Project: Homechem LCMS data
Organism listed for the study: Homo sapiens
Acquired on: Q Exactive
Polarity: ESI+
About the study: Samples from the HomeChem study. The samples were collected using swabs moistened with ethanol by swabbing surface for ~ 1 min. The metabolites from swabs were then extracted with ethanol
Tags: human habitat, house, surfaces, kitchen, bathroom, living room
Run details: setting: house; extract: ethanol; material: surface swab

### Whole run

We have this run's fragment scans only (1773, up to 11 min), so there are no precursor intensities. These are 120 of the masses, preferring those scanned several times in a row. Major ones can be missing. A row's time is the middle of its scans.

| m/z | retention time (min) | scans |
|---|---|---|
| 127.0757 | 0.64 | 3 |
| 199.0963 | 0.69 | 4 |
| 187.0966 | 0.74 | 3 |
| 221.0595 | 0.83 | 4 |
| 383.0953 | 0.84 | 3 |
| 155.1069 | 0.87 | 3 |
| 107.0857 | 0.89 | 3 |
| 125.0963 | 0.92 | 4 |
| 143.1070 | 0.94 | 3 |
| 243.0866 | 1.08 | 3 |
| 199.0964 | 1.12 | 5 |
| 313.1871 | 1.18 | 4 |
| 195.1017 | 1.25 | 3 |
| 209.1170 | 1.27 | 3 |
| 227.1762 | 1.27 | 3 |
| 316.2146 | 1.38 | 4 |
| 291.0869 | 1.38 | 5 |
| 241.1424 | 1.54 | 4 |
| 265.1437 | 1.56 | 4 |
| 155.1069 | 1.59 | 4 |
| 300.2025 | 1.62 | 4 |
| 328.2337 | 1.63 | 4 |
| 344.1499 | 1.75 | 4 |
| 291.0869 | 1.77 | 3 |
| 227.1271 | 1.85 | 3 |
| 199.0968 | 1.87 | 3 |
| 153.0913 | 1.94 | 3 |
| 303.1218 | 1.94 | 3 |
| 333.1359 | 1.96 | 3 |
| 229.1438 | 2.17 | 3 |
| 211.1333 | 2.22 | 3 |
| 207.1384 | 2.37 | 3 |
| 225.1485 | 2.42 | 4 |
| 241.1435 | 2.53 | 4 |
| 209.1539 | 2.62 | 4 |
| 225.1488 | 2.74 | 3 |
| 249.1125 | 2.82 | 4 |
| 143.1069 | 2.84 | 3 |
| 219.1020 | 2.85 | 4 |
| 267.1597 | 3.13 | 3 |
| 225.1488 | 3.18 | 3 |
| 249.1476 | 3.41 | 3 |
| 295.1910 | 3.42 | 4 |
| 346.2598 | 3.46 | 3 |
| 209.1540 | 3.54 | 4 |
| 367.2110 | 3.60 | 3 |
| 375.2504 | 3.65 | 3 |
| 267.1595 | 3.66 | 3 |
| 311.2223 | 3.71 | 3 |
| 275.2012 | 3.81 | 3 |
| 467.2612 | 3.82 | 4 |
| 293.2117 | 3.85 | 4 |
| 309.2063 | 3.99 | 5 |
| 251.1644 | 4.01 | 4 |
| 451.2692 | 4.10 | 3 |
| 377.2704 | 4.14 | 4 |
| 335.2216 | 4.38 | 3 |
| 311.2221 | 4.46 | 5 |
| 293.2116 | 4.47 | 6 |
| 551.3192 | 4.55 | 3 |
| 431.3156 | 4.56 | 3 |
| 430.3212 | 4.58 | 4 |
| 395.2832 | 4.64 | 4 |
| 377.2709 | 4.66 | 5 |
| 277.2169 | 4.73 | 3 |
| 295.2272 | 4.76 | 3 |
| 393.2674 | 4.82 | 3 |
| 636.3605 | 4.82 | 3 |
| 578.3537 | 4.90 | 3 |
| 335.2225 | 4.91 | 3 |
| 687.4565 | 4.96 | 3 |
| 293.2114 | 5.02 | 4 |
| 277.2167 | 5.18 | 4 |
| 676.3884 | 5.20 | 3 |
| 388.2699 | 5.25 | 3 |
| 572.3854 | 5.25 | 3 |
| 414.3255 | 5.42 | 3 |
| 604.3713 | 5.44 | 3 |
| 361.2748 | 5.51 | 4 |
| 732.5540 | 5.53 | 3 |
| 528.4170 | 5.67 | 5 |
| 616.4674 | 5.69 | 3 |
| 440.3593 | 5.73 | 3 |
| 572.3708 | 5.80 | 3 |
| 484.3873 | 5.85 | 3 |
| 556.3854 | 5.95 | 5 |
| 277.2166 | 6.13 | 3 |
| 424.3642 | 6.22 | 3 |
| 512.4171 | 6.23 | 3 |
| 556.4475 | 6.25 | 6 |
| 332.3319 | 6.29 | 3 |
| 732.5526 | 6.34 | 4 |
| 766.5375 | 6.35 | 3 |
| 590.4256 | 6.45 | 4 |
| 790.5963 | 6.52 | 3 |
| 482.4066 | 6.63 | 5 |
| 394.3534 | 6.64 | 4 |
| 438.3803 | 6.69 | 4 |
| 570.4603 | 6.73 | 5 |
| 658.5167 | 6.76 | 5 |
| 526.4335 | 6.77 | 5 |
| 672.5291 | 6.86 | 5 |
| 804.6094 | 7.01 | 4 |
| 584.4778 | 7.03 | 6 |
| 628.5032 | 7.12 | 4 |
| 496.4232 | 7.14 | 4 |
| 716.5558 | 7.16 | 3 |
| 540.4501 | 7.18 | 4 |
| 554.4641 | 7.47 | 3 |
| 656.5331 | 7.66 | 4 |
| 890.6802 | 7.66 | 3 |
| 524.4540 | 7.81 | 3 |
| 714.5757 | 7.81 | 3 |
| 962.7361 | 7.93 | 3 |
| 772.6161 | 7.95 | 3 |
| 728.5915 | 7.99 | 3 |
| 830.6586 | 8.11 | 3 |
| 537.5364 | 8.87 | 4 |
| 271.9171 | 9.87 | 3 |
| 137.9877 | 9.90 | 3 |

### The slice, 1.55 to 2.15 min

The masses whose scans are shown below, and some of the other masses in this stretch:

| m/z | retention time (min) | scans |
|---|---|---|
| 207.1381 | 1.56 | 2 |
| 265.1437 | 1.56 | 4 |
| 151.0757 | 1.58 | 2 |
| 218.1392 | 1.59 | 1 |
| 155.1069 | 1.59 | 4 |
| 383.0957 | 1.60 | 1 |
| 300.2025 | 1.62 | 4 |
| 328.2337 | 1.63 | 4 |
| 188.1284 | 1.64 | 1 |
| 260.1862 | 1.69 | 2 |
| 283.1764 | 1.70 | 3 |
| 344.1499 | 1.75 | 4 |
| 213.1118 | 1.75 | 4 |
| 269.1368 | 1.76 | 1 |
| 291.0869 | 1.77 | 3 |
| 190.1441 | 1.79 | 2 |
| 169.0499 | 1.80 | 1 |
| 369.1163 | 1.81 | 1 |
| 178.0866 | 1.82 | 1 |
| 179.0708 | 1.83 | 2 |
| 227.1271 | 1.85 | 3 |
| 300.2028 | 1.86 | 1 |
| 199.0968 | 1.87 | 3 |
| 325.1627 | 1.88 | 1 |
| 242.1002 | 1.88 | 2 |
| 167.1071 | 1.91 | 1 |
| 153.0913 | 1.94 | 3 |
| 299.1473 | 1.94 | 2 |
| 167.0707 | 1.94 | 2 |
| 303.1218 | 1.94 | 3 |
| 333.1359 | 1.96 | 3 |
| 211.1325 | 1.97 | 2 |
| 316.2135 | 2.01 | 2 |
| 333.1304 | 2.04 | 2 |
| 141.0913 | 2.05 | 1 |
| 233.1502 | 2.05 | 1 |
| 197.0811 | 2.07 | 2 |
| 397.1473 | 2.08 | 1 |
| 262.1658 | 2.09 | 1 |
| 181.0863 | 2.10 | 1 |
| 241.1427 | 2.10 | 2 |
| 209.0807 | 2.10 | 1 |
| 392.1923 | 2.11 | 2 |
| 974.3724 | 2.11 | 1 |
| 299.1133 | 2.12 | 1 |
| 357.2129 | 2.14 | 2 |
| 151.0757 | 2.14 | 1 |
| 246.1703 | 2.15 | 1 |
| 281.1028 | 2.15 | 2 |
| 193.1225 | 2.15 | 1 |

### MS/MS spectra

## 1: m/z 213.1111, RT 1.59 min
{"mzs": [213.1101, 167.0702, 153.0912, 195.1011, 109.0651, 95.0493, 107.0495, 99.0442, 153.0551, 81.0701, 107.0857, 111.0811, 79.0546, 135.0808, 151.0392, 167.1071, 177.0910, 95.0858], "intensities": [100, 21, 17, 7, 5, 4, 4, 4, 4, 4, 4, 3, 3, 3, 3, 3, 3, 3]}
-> Best ion formula, uncertain: C9H18NaO4+. The call may need more than this one scan. Estimated probability 0.61.
Peak formulas, by exact mass: 213.1101 precursor; 153.0912 C9H13O2+; 135.0808 C9H11O+; 111.0811 C7H11O+; 109.0651 C7H9O+; 107.0857 C8H11+; 107.0495 C7H7O+; 99.0442 C5H7O2+; 95.0858 C7H11+; 95.0493 C6H7O+; 81.0701 C6H9+; 79.0546 C6H7+

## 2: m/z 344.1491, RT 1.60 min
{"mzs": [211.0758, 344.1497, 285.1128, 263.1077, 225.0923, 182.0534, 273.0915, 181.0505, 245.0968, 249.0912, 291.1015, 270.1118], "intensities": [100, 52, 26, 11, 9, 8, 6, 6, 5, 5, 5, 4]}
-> Best ion formula, uncertain: C19H22NO5+. Estimated probability 0.84.
Peak formulas, by exact mass: 344.1497 precursor; 291.1015 C19H15O3+; 285.1128 C17H17O4+; 273.0915 C19H13O2+; 263.1077 C18H15O2+; 249.0912 C17H13O2+; 245.0968 C18H13O+; 225.0923 C15H13O2+; 211.0758 C14H11O2+; 181.0505 C9H9O4+

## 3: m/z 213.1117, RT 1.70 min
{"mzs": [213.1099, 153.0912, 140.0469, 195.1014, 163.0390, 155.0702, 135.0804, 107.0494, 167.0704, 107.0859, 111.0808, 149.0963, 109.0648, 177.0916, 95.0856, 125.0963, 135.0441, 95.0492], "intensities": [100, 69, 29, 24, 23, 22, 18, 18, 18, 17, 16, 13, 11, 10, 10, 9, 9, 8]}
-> Precursor loses H2O to 195.1014, C2H6O to 167.0704, C2H4O2 to 153.0912, CH2O2 + H2O to 149.0963. Ranked ion formulas (unconfirmed): C11H17O4+ 0.88. Assuming C11H17O4+: fragments: 195.1014 C11H15O3+, 177.0916 C11H13O2+, 167.0704 C9H11O3+, 155.0702 C8H11O3+, 153.0912 C9H13O2+, 149.0963 C10H13O+, 135.0804 C9H11O+, 135.0441 C8H7O2+, 125.0963 C8H13O+, 111.0808 C7H11O+, 109.0648 C7H9O+, 107.0859 C8H11+, 107.0494 C7H7O+, 95.0856 C7H11+, 95.0492 C6H7O+.

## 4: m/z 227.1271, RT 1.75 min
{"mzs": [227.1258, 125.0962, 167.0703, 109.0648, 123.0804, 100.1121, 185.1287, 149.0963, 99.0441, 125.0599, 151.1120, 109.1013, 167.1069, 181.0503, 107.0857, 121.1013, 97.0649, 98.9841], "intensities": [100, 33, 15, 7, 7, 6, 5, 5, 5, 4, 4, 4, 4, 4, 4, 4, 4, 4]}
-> Precursor loses C2H4O2 to 167.1069. By mass alone: 151.1120 C10H15O+, 149.0963 C10H13O+, 125.0962 C8H13O+, 125.0599 C7H9O2+, 123.0804 C8H11O+, 121.1013 C9H13+, 109.1013 C8H13+, 109.0648 C7H9O+, 107.0857 C8H11+, 99.0441 C5H7O2+, 97.0649 C6H9O+.

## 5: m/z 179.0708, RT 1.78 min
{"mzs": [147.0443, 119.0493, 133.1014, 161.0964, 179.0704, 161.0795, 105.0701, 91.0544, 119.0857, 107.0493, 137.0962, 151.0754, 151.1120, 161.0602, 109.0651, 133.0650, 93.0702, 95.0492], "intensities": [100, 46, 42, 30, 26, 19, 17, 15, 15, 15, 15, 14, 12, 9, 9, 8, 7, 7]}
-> [M+H]+ of C10H10O3; a weak lead is Methyl 4-hydroxycinnamate, COC(=O)C=Cc1ccc(O)cc1 or something close to it. Estimated probability 0.54.
Peak formulas, by exact mass: 179.0704 precursor; 161.0602 C10H9O2+; 151.0754 C9H11O2+; 147.0443 C9H7O2+; 133.0650 C9H9O+; 119.0493 C8H7O+; 109.0651 C7H9O+; 107.0493 C7H7O+; 105.0701 C8H9+; 95.0492 C6H7O+; 93.0702 C7H9+; 91.0544 C7H7+
Candidates for C10H10O3 [M+H]+, with the chance of each: 34% Methyl 4-hydroxycinnamate, COC(=O)C=Cc1ccc(O)cc1; 7% Coniferyl aldehyde, COc1cc(C=CC=O)ccc1O; 59% other

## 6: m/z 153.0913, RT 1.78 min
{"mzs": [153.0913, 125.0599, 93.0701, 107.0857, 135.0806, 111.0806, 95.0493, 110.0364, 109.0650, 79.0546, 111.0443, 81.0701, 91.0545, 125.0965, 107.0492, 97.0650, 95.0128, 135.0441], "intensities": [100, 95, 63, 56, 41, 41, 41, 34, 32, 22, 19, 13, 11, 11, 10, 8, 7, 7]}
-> The ion is C9H13O2+. This scan alone may not settle the call. Estimated probability 0.98.
Peak formulas, by exact mass: 153.0913 precursor; 135.0806 C9H11O+; 125.0965 C8H13O+; 125.0599 C7H9O2+; 111.0806 C7H11O+; 111.0443 C6H7O2+; 110.0364 C6H6O2+•; 109.0650 C7H9O+; 107.0857 C8H11+; 107.0492 C7H7O+; 97.0650 C6H9O+; 95.0493 C6H7O+; 95.0128 C5H3O2+; 93.0701 C7H9+; 91.0545 C7H7+; 81.0701 C6H9+; 79.0546 C6H7+

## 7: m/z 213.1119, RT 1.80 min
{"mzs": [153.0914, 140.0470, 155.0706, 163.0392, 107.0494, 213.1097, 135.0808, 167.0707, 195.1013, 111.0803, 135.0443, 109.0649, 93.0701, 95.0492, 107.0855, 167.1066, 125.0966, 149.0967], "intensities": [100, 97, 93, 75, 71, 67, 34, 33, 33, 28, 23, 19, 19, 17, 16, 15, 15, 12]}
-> Precursor loses H2O to 195.1013, CH2O2 to 167.1066, C2H6O to 167.0707, C2H4O2 to 153.0914. Ranked ion formulas (unconfirmed): C11H17O4+ 0.87. Assuming C11H17O4+: fragment formulas: 195.1013 C11H15O3+, 167.1066 C10H15O2+, 167.0707 C9H11O3+, 155.0706 C8H11O3+, 153.0914 C9H13O2+, 149.0967 C10H13O+, 135.0808 C9H11O+, 135.0443 C8H7O2+, 125.0966 C8H13O+, 111.0803 C7H11O+, 109.0649 C7H9O+, 107.0855 C8H11+, 107.0494 C7H7O+, 95.0492 C6H7O+, 93.0701 C7H9+.

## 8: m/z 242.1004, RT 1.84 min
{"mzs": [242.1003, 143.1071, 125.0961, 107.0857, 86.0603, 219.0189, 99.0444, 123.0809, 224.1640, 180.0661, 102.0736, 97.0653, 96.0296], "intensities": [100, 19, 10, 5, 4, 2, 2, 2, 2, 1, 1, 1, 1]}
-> Best ion formula, uncertain: C9H17NNaO5+. Another ion of the same compound would help confirm this. Estimated probability 0.56.
Peak formulas, by exact mass: 242.1003 precursor; 143.1071 C8H15O2+; 125.0961 C8H13O+; 123.0809 C8H11O+; 107.0857 C8H11+; 99.0444 C5H7O2+; 97.0653 C6H9O+; 96.0296 CH6NO4+; 86.0603 C4H8NO+

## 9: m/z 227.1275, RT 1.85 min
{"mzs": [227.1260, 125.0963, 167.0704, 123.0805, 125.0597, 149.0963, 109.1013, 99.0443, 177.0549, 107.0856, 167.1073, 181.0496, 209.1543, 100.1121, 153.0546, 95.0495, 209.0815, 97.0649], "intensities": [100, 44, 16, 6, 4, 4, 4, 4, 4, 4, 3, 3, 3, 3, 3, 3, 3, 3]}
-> Ranked ion formulas (unconfirmed): C12H19O4+ 0.82. Top candidate: [M+H]+ of C12H18O4. Assuming C12H19O4+: assigned product ions: 167.1073 C10H15O2+, 167.0704 C9H11O3+, 153.0546 C8H9O3+, 149.0963 C10H13O+, 125.0963 C8H13O+, 125.0597 C7H9O2+, 123.0805 C8H11O+, 109.1013 C8H13+, 107.0856 C8H11+, 99.0443 C5H7O2+, 97.0649 C6H9O+, 95.0495 C6H7O+. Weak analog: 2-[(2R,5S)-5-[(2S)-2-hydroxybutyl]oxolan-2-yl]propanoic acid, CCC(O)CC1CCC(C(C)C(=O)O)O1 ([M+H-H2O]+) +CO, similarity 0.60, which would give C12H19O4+.

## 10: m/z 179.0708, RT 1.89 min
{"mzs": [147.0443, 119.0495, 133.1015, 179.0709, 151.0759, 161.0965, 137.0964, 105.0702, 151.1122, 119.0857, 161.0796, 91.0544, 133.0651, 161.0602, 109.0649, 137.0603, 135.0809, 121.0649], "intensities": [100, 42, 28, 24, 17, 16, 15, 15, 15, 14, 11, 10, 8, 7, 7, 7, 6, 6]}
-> [M+H]+ of C10H10O3; a weak lead is Methyl 4-hydroxycinnamate, COC(=O)C=Cc1ccc(O)cc1 or something close to it. Estimated probability 0.54.
Peak formulas, by exact mass: 179.0709 precursor; 161.0602 C10H9O2+; 151.0759 C9H11O2+; 147.0443 C9H7O2+; 137.0603 C8H9O2+; 135.0809 C9H11O+; 133.0651 C9H9O+; 121.0649 C8H9O+; 119.0495 C8H7O+; 109.0649 C7H9O+; 105.0702 C8H9+; 91.0544 C7H7+
Candidates for C10H10O3 [M+H]+, with the chance of each: 34% Methyl 4-hydroxycinnamate, COC(=O)C=Cc1ccc(O)cc1; 7% Coniferyl aldehyde, COc1cc(C=CC=O)ccc1O; 59% other

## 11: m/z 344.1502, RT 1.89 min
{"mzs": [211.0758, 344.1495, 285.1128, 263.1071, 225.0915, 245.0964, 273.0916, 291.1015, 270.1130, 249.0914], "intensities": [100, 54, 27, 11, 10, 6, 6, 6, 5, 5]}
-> Best ion formula, uncertain: C19H22NO5+. Estimated probability 0.84.
Peak formulas, by exact mass: 344.1495 precursor; 291.1015 C19H15O3+; 285.1128 C17H17O4+; 273.0916 C19H13O2+; 270.1130 C16H16NO3+; 263.1071 C18H15O2+; 249.0914 C17H13O2+; 245.0964 C18H13O+; 225.0915 C15H13O2+; 211.0758 C14H11O2+

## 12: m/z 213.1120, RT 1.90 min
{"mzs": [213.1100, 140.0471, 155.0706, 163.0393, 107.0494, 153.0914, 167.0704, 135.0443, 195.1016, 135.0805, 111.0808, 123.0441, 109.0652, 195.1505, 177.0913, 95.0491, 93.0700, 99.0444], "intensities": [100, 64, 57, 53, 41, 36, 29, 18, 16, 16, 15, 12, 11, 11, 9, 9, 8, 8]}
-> Precursor loses H2O to 195.1016, 2 H2O to 177.0913, C2H6O to 167.0704, C2H4O2 to 153.0914. By mass alone: 155.0706 C8H11O3+, 153.0914 C9H13O2+, 135.0805 C9H11O+, 123.0441 C7H7O2+, 111.0808 C7H11O+, 109.0652 C7H9O+, 107.0494 C7H7O+, 99.0444 C5H7O2+, 95.0491 C6H7O+, 93.0700 C7H9+.

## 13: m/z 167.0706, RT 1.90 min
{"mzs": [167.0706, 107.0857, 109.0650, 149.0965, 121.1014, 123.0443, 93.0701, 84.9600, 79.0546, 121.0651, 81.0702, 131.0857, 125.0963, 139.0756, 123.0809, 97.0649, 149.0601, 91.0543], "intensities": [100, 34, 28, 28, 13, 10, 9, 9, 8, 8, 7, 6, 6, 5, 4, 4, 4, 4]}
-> Likely formula C9H10O3 ([M+H]+, ion C9H11O3+). Estimated probability 0.84.
Peak formulas, by exact mass: 167.0706 precursor; 149.0601 C9H9O2+; 139.0756 C8H11O2+; 123.0809 C8H11O+; 123.0443 C7H7O2+; 121.0651 C8H9O+; 109.0650 C7H9O+; 97.0649 C6H9O+; 93.0701 C7H9+; 91.0543 C7H7+; 81.0702 C6H9+; 79.0546 C6H7+

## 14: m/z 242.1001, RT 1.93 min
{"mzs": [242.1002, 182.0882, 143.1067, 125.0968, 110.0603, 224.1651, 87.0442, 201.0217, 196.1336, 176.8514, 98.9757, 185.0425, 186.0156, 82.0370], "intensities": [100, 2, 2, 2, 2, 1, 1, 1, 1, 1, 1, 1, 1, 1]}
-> The ion is C9H17NNaO5+. Another ion of the same compound would help confirm this.

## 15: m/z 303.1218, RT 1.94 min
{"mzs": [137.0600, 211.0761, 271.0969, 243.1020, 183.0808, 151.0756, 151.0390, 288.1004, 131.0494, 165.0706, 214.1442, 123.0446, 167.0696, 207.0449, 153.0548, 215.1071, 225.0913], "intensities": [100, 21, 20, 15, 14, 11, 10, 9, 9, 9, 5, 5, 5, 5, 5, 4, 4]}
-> By mass alone: 165.0706 C13H9+, 123.0446 C7H7O2+. Ranked ion formulas (unconfirmed): C11H20N4O4P+ 0.12.

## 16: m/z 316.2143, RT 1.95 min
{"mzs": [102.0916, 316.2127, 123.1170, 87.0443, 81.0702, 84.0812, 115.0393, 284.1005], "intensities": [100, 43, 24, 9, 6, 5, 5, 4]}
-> By mass alone: 123.1170 C9H15+, 115.0393 C5H7O3+, 102.0916 C5H12NO+, 87.0443 C4H7O2+, 84.0812 C5H10N+, 81.0702 C6H9+.

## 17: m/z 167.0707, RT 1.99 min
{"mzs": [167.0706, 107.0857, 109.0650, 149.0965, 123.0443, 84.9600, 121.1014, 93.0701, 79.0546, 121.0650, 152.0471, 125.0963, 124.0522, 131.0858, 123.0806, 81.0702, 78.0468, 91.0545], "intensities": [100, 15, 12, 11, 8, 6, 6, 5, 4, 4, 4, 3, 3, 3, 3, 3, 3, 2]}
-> Likely formula C9H10O3 ([M+H]+, ion C9H11O3+). Estimated probability 0.85.
Peak formulas, by exact mass: 167.0706 precursor; 152.0471 C8H8O3+•; 124.0522 C7H8O2+•; 123.0806 C8H11O+; 123.0443 C7H7O2+; 121.0650 C8H9O+; 109.0650 C7H9O+; 93.0701 C7H9+; 91.0545 C7H7+; 81.0702 C6H9+; 79.0546 C6H7+; 78.0468 C6H6+•

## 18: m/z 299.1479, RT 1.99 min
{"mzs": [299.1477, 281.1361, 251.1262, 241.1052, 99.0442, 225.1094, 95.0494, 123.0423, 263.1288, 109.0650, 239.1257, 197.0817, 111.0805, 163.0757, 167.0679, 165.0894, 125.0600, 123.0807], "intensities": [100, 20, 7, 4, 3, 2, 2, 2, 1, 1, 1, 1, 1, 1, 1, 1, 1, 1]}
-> Best ion formula, uncertain: C13H24NaO6+. This scan alone may not settle the call. Estimated probability 0.80.
Peak formulas, by exact mass: 299.1477 precursor; 281.1361 C13H22NaO5+; 251.1262 C12H20NaO4+; 241.1052 C10H18NaO5+; 239.1257 C11H20NaO4+; 225.1094 C10H18NaO4+; 197.0817 C10H13O4+; 167.0679 C7H12NaO3+; 165.0894 C8H14NaO2+; 163.0757 C10H11O2+; 125.0600 C7H9O2+; 123.0807 C8H11O+; 123.0423 C5H8NaO2+; 111.0805 C7H11O+; 109.0650 C7H9O+; 99.0442 C5H7O2+; 95.0494 C6H7O+

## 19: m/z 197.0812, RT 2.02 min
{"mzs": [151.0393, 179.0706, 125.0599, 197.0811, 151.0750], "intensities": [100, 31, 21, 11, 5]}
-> [M+H]+ of C10H12O4; best candidate, uncertain: beta-Hydroxypropiovanillone, COc1cc(C(=O)CCO)ccc1O. Estimated probability 0.59. Class: Organooxygen compounds.
Peak formulas, by exact mass: 197.0811 precursor; 179.0706 C10H11O3+; 151.0750 C9H11O2+; 151.0393 C8H7O3+; 125.0599 C7H9O2+
Candidates for C10H12O4 [M+H]+, with the chance of each: 59% beta-Hydroxypropiovanillone, COc1cc(C(=O)CCO)ccc1O; 3% 3-hydroxy-1-(3-hydroxy-4-methoxyphenyl)propan-1-one, COc1ccc(C(=O)CCO)cc1O; 38% other

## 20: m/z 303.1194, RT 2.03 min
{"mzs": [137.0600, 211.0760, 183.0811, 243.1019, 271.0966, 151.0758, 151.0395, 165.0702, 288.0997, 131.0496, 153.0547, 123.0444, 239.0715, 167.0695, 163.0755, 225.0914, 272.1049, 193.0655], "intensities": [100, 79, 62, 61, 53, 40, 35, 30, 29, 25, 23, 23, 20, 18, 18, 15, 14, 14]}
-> By mass alone: 153.0547 C8H9O3+, 151.0758 C9H11O2+, 123.0444 C7H7O2+. Ranked ion formulas (unconfirmed): C18H17F2O2+ 0.09.

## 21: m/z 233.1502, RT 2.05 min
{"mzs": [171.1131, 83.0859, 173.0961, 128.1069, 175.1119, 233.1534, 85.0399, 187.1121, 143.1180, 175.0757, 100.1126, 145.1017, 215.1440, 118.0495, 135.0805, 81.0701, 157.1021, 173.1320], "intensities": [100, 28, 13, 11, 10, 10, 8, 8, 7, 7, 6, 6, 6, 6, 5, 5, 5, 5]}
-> [M+H]+ of C10H20N2O4; best candidate, uncertain: 2-hydroxyethyl N-(6-formamidohexyl)carbamate, O=CNCCCCCCNC(=O)OCCO. Estimated probability 0.52. Class: Carboxylic acids and derivatives.
Peak formulas, by exact mass: 171.1131 C8H15N2O2+; 143.1180 C7H15N2O+; 135.0805 C9H11O+; 128.1069 C7H14NO+; 118.0495 C4H8NO3+; 100.1126 C6H14N+; 85.0399 C3H5N2O+; 83.0859 C6H11+; 81.0701 C6H9+
Candidates for C10H20N2O4 [M+H]+, with the chance of each: 52% 2-hydroxyethyl N-(6-formamidohexyl)carbamate, O=CNCCCCCCNC(=O)OCCO; 48% other

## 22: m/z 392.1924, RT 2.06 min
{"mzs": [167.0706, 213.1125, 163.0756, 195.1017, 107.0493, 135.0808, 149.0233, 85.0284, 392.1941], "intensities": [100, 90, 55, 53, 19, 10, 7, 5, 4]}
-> [M+NH4]+ of C17H26O9; a weak lead is Dihydrosyringin, COc1cc(CCCO)cc(OC)c1OC1OC(CO)C(O)C(O)C1O or something close to it. Estimated probability 0.61. Class: Organooxygen compounds.
Peak formulas, by exact mass: 392.1941 precursor; 213.1125 C11H17O4+; 195.1017 C11H15O3+; 167.0706 C9H11O3+; 163.0756 C10H11O2+; 149.0233 C8H5O3+; 135.0808 C9H11O+; 107.0493 C7H7O+; 85.0284 C4H5O2+

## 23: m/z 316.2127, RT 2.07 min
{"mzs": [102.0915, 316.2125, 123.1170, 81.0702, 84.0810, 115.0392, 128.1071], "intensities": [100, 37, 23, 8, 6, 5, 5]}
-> Likely formula C16H29NO5 ([M+H]+, ion C16H30NO5+). Estimated probability 0.91. Class: Fatty Acyls.
Peak formulas, by exact mass: 316.2125 precursor; 128.1071 C7H14NO+; 123.1170 C9H15+; 115.0392 C5H7O3+; 102.0915 C5H12NO+; 84.0810 C5H10N+; 81.0702 C6H9+
Candidates for C16H29NO5 [M+H]+, with the chance of each: 11% COC(=O)CCC(=O)OCCN1C(C)(C)CC(O)CC1(C)C; 3% CC1(C)CC(OC(=O)CCCC(=O)O)CC(C)(C)N1CCO (in silico); 3% COC(=O)CCC(=O)OC1CC(C)(C)N(CCO)C(C)(C)C1 (in silico); 83% other

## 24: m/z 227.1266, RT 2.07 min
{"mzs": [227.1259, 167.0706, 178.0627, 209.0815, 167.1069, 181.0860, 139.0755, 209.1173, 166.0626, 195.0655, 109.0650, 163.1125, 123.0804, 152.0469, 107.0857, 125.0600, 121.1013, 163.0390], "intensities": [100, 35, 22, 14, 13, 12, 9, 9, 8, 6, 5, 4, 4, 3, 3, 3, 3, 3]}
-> Best ion formula, uncertain: C10H20NaO4+. The call may need more than this one scan.

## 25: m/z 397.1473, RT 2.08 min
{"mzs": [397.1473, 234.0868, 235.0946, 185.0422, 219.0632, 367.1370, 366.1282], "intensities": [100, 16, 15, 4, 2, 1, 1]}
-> Comes out with scan 22, and together they fit one molecule, C17H26O9, as [M+NH4]+ there and [M+Na]+ here. [M+Na]+ of C17H26O9; a weak lead is Dihydrosyringin, COc1cc(CCCO)cc(OC)c1OC1OC(CO)C(O)C(O)C1O or something close to it. Estimated probability 0.54. Class: Organooxygen compounds.
Peak formulas, by exact mass: 397.1473 precursor; 367.1370 C16H24NaO8+; 235.0946 C11H16NaO4+; 234.0868 C11H15NaO4+•; 219.0632 C10H12NaO4+; 185.0422 C6H10NaO5+

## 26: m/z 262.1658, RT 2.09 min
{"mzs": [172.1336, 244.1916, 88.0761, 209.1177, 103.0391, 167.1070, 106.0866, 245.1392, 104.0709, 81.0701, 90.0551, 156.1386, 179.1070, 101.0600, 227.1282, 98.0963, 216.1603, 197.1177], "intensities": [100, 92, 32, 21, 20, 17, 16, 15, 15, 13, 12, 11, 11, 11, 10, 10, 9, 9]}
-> The ion is C12H24NO5+. Estimated probability 0.97.
Peak formulas, by exact mass: 245.1392 C12H21O5+; 227.1282 C12H19O4+; 216.1603 C11H22NO3+; 209.1177 C12H17O3+; 197.1177 C11H17O3+; 179.1070 C11H15O2+; 172.1336 C9H18NO2+; 167.1070 C10H15O2+; 156.1386 C9H18NO+; 106.0866 C4H12NO2+; 104.0709 C4H10NO2+; 103.0391 C4H7O3+; 101.0600 C5H9O2+; 98.0963 C6H12N+; 90.0551 C3H8NO2+; 88.0761 C4H10NO+; 81.0701 C6H9+

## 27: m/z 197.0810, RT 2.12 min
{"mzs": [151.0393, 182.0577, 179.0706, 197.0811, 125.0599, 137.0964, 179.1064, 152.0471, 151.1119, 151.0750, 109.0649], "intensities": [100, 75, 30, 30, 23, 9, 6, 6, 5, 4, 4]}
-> The ion is C10H13O4+. Estimated probability 1.00.
Peak formulas, by exact mass: 197.0811 precursor; 182.0577 C9H10O4+•; 179.0706 C10H11O3+; 151.0750 C9H11O2+; 151.0393 C8H7O3+; 125.0599 C7H9O2+; 109.0649 C7H9O+

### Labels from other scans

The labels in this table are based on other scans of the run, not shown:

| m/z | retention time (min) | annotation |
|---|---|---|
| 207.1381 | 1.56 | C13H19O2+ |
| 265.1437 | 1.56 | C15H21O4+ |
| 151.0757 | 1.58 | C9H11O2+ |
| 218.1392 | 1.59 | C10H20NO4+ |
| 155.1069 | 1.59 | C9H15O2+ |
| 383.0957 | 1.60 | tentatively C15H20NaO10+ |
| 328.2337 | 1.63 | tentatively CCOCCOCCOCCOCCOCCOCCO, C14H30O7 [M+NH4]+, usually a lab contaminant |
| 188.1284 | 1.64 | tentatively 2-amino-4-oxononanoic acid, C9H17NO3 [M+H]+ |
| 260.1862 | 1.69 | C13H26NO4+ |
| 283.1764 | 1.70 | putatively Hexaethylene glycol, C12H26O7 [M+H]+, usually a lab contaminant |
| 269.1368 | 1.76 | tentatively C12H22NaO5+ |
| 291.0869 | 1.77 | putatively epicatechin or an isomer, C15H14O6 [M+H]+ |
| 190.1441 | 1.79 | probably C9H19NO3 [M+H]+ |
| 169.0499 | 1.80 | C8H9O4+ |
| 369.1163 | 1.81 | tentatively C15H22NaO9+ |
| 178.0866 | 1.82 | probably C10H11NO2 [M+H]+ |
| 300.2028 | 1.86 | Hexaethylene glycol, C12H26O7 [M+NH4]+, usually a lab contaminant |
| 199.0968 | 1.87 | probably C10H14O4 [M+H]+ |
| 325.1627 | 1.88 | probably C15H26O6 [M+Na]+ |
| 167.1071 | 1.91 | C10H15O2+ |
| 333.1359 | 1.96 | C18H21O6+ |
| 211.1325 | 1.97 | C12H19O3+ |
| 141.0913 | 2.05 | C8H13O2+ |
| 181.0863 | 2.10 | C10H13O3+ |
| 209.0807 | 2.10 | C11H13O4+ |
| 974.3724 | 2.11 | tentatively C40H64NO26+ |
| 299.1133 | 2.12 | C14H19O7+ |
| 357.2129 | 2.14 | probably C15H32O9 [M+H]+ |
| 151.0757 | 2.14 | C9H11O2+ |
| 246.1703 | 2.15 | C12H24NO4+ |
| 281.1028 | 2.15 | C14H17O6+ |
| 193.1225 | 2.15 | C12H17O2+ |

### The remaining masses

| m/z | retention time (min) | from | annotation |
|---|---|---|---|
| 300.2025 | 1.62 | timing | probably [M+NH4]+ of the molecule that gives 283.1764 (putatively Hexaethylene glycol), usually a lab contaminant |
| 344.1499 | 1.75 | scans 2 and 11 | tentatively C19H22NO5+ |
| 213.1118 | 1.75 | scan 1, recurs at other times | tentatively C9H18NaO4+ (perhaps background, or a peak's tail) |
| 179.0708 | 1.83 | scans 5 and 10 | tentatively Methyl 4-hydroxycinnamate or an isomer, C10H10O3 [M+H]+ |
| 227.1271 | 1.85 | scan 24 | tentatively C10H20NaO4+ |
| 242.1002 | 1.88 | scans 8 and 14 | tentatively C9H17NNaO5+ |
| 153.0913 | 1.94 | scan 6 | probably C9H13O2+ |
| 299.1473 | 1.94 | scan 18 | tentatively C13H24NaO6+ |
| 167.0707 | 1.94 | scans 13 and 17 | probably C9H10O3 [M+H]+ |
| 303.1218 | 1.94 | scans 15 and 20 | no label |
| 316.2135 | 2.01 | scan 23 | probably C16H29NO5 [M+H]+ |
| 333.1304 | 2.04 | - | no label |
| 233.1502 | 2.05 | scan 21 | tentatively 2-hydroxyethyl N-(6-formamidohexyl)carbamate, C10H20N2O4 [M+H]+ |
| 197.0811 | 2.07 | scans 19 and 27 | tentatively beta-Hydroxypropiovanillone, C10H12O4 [M+H]+ |
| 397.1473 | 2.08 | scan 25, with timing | probably [M+Na]+ of the molecule that gives 392.1923 (tentatively Dihydrosyringin or an isomer) |
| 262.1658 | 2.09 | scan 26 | C12H24NO5+ |
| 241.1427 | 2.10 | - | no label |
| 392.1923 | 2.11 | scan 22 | tentatively Dihydrosyringin or an isomer, C17H26O9 [M+NH4]+ |

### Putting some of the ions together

- At 1.70 min, 2 masses probably come from one molecule, putatively Hexaethylene glycol (C12H26O7), usually a lab contaminant: 283.1764 [M+H]+ and 300.2025 [M+NH4]+.
- At 2.11 min, 2 masses probably come from one molecule, tentatively Dihydrosyringin or an isomer (C17H26O9): 392.1923 [M+NH4]+ and 397.1473 [M+Na]+.